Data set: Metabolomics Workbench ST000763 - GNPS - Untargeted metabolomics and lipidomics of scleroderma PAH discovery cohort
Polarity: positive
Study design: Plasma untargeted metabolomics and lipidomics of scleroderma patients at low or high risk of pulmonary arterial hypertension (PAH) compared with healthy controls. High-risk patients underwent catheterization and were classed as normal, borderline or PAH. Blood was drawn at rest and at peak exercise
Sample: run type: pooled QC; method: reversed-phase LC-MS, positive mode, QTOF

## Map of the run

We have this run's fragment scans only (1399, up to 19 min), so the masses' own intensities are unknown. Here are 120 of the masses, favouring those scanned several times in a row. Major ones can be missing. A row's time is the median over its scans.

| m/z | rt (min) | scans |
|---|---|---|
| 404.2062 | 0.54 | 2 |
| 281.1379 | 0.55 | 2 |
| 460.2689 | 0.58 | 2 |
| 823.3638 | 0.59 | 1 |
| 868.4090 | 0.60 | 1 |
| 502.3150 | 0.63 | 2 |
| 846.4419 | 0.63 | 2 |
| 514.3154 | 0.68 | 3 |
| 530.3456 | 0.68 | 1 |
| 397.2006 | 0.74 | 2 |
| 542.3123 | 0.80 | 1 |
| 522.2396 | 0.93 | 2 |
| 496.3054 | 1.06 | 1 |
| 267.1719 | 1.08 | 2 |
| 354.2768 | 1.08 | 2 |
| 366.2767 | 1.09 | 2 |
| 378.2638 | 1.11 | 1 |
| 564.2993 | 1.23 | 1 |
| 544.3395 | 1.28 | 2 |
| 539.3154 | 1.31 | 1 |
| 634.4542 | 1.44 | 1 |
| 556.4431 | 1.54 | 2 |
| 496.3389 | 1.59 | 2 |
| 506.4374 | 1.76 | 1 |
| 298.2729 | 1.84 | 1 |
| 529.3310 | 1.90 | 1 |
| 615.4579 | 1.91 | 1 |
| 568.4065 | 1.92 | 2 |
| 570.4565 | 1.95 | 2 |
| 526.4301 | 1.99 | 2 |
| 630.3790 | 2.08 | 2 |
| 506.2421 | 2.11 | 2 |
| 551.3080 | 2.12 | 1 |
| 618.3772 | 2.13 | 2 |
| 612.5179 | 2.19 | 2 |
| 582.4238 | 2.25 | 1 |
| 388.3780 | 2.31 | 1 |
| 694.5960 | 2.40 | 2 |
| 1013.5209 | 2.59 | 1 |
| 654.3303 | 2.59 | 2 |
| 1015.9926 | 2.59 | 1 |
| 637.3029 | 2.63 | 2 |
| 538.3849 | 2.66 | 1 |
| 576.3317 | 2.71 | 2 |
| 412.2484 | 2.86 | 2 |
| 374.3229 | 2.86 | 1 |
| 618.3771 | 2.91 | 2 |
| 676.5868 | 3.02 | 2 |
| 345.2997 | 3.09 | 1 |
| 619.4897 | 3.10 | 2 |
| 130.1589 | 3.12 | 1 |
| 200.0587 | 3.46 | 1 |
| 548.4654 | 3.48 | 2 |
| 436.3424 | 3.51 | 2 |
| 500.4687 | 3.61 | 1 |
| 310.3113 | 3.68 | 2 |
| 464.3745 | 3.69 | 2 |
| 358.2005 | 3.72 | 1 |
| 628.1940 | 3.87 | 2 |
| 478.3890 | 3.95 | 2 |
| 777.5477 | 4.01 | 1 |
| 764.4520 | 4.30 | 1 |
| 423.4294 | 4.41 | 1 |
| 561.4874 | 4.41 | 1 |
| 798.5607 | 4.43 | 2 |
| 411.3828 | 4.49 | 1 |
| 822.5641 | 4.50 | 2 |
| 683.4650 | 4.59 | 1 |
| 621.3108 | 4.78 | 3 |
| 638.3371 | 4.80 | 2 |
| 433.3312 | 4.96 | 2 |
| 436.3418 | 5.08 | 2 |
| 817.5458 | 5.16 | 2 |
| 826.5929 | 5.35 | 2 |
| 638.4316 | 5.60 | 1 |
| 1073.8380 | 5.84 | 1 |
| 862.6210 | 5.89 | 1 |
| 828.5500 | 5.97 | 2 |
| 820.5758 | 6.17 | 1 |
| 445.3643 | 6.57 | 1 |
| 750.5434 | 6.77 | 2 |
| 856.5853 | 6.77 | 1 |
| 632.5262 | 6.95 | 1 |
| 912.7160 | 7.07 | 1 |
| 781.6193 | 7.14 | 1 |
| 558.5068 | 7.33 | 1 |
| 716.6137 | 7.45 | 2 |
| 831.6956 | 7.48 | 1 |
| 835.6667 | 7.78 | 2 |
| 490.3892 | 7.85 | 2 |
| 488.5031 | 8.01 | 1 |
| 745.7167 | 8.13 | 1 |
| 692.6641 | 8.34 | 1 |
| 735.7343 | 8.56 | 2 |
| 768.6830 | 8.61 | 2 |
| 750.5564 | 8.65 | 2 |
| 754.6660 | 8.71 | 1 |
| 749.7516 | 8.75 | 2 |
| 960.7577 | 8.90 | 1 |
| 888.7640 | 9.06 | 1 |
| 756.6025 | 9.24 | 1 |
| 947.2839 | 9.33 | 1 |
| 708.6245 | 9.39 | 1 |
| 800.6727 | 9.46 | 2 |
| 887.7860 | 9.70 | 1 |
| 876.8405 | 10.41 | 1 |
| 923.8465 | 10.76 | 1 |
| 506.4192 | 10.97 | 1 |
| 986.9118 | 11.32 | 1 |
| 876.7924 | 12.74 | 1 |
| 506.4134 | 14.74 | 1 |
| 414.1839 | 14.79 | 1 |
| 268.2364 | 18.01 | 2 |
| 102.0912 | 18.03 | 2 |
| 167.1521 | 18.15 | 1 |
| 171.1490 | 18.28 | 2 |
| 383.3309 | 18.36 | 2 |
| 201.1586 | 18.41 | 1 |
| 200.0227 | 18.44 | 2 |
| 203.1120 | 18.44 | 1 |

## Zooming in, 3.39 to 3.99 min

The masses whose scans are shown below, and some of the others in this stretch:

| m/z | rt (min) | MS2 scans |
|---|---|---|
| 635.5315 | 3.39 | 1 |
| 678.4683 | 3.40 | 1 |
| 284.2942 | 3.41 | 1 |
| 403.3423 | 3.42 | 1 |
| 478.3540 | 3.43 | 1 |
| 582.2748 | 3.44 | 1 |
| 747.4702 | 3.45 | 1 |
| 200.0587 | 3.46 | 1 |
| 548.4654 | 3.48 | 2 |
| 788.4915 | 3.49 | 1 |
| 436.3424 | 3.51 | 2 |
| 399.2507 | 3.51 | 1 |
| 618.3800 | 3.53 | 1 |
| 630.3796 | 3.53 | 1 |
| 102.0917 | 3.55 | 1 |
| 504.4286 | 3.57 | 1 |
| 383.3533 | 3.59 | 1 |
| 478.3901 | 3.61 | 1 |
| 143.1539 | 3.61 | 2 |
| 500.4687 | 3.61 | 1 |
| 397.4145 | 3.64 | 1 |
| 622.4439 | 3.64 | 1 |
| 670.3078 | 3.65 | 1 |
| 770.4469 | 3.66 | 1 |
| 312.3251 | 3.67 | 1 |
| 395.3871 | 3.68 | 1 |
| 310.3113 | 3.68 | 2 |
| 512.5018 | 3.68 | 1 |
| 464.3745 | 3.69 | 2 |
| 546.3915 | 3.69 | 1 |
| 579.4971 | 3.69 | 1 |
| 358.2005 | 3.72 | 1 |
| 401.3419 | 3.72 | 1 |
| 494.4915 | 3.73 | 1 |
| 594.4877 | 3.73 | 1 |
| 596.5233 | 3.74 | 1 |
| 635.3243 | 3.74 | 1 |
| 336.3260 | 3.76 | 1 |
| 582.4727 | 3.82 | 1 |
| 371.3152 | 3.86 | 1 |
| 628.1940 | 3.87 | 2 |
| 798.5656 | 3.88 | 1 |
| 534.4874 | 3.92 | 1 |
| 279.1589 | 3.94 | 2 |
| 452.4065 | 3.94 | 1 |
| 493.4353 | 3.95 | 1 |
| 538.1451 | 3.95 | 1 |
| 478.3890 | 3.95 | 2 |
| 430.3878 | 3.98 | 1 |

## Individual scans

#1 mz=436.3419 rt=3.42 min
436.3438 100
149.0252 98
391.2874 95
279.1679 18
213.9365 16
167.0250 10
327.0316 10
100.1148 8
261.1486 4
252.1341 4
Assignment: Best ion formula, uncertain: C26H46NO4+. A better scan would help confirm this.

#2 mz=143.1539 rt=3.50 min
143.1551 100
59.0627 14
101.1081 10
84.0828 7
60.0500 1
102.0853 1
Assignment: C8H19N2+; most likely C8H18N2 as [M+H]+. No structure assigned.

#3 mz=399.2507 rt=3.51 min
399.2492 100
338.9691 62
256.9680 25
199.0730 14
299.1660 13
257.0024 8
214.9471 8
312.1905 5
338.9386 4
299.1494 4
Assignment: Best ion formula, uncertain: C18H40O7P+.

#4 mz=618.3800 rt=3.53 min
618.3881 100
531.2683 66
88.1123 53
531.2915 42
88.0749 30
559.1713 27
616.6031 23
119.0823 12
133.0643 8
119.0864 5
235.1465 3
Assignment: Low-mass fragments fit 119.0864 C9H11+, 88.1123 C5H14N+. No formula scored well. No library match.

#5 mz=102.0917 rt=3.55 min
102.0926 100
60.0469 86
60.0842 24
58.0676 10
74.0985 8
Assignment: Best ion formula, uncertain: C5H12NO+.

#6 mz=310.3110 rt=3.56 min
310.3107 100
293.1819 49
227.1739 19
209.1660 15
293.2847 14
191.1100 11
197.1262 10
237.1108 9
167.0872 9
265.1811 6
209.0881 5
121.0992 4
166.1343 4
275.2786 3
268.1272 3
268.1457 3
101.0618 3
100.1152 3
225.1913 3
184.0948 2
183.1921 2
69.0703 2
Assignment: Best ion formula, uncertain: C20H40NO+. A better scan would help confirm this.

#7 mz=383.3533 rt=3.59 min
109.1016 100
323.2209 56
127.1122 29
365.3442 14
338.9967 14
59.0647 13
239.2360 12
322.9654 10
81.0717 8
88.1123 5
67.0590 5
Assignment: The ion is C24H47O3+.
Fragment ions: 109.1016: C8H13+; 127.1122: C8H15O+; 365.3442: C24H45O2+ (H2O lost)

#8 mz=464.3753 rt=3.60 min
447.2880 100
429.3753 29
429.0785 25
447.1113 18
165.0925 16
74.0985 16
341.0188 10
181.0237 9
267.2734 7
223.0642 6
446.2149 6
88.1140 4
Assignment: Best ion formula, uncertain: C28H50NO4+. A better scan would help confirm this. Some main peaks are unassigned, so the spectrum may be mixed.

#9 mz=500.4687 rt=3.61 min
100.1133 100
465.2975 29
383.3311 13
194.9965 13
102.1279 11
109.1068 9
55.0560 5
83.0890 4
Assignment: Ranked ion formulas (unconfirmed): C30H62NO4+ 0.63. If C30H62NO4+: assigned product ions: 102.1279 C6H16N+, 100.1133 C6H14N+. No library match.

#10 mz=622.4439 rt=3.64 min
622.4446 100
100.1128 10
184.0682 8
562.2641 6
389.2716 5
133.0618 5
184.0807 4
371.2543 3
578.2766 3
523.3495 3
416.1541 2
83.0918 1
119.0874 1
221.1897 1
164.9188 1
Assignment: The ion is C32H65NO8P+. A better scan would help confirm this.

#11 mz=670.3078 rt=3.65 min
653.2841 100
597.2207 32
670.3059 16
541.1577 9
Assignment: Precursor loses NH3 to 653.2841. Ranked ion formulas (unconfirmed): C32H48NO14+ 0.63. The first would be C32H44O14 as [M+NH4]+. If C32H48NO14+: peaks explained: 653.2841 C32H45O14+, 597.2207 C28H37O14+, 541.1577 C24H29O14+. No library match.

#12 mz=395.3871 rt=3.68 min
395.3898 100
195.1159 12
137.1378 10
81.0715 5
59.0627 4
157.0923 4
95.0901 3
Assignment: The ion is C26H51O2+. A better scan would help confirm this.

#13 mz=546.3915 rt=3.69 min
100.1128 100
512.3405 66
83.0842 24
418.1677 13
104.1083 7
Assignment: Low-mass fragments fit 104.1083 C5H14NO+, 100.1128 C6H14N+. No formula scored well. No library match.

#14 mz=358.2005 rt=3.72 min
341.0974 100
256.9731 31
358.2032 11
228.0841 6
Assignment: Best ion formula, uncertain: C21H28NO4+. Some main peaks are unassigned, so the spectrum may be mixed.

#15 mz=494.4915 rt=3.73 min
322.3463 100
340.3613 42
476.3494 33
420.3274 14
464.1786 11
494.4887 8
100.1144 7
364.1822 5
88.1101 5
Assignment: Best ion formula, uncertain: C32H64NO2+. A better scan would help confirm this.

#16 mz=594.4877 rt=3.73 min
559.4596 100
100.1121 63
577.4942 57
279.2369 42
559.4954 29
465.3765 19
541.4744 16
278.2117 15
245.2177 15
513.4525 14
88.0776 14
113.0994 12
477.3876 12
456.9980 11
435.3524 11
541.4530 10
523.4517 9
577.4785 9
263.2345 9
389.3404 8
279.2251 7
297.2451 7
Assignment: Low-mass fragments fit 100.1121 C6H14N+. No formula scored well. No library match.

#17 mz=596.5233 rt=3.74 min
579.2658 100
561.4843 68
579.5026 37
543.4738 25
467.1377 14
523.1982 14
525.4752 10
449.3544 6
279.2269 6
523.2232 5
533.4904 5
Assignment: Best ion formula, uncertain: C36H70NO5+. This ion alone may not settle the call.

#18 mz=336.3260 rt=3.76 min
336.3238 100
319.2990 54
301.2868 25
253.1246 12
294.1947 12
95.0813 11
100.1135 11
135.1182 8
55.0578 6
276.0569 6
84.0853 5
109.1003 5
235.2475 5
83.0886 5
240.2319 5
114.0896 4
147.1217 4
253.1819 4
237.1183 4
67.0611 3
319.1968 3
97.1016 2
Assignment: Low-mass fragments fit 135.1182 C10H15+, 100.1135 C6H14N+. No formula scored well. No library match.

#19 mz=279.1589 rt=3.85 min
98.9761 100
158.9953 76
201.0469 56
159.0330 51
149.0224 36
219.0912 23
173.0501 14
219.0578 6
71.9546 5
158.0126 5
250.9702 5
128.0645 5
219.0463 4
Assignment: Probably not a sample metabolite as such: calcium adduct ion, CaC10H27N2O4+.

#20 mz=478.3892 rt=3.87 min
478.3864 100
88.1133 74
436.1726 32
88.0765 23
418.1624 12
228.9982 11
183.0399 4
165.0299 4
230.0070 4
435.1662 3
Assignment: Low-mass fragments fit 88.1133 C5H14N+, 88.0765 C4H10NO+. No formula scored well. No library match.

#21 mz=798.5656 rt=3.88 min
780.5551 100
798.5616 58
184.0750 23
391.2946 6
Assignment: C44H81NO9P+; most likely C44H80NO9P as [M+H]+. No structure assigned.
Fragment ions: 184.0750: C5H15NO4P+; 780.5551: C44H79NO8P+ (H2O lost); 798.5616: C44H81NO9P+ precursor

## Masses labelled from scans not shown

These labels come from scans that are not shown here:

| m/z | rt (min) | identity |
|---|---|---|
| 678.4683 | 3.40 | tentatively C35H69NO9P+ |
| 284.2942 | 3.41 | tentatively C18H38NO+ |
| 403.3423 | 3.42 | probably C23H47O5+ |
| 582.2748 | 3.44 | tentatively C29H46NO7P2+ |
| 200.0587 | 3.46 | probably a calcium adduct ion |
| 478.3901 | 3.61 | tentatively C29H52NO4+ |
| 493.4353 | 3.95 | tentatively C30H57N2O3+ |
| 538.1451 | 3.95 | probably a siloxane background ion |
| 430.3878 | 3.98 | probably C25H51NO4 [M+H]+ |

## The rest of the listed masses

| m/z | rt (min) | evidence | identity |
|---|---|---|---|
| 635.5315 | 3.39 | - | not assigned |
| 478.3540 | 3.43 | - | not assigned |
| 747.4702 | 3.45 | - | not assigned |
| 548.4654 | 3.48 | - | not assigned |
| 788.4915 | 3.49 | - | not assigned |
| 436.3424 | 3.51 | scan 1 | tentatively C26H46NO4+ |
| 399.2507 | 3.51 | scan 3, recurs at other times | tentatively C18H40O7P+ (perhaps background, or a peak's tail) |
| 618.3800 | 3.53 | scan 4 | not assigned |
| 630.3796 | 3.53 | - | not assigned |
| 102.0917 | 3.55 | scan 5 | tentatively C5H12NO+ |
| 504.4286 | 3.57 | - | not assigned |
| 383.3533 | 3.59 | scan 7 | C24H47O3+ |
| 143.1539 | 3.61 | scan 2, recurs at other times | probably C8H18N2 [M+H]+ (perhaps background, or a peak's tail) |
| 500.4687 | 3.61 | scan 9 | not assigned |
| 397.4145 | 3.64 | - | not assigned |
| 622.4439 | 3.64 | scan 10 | probably C32H65NO8P+ |
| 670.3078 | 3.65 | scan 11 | not assigned |
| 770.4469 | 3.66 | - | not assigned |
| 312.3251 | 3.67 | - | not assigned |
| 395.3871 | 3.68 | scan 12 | probably C26H51O2+ |
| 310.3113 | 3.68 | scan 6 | tentatively C20H40NO+ |
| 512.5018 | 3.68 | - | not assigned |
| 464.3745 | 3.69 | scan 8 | tentatively C28H50NO4+ (the spectrum may be mixed) |
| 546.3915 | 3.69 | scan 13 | not assigned |
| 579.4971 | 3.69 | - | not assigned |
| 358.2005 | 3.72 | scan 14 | tentatively C21H28NO4+ (the spectrum may be mixed) |
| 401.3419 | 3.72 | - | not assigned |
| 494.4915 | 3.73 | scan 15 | tentatively C32H64NO2+ |
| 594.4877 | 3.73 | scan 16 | not assigned |
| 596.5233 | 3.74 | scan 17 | tentatively C36H70NO5+ |
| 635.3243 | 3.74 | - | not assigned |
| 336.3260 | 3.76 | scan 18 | not assigned |
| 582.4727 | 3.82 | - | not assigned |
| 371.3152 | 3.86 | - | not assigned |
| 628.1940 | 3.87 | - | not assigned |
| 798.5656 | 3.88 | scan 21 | probably C44H80NO9P [M+H]+ |
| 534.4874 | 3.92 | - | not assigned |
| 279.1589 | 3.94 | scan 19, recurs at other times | probably a calcium adduct ion (perhaps background, or a peak's tail) |
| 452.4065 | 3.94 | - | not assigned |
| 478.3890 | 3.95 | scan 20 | not assigned |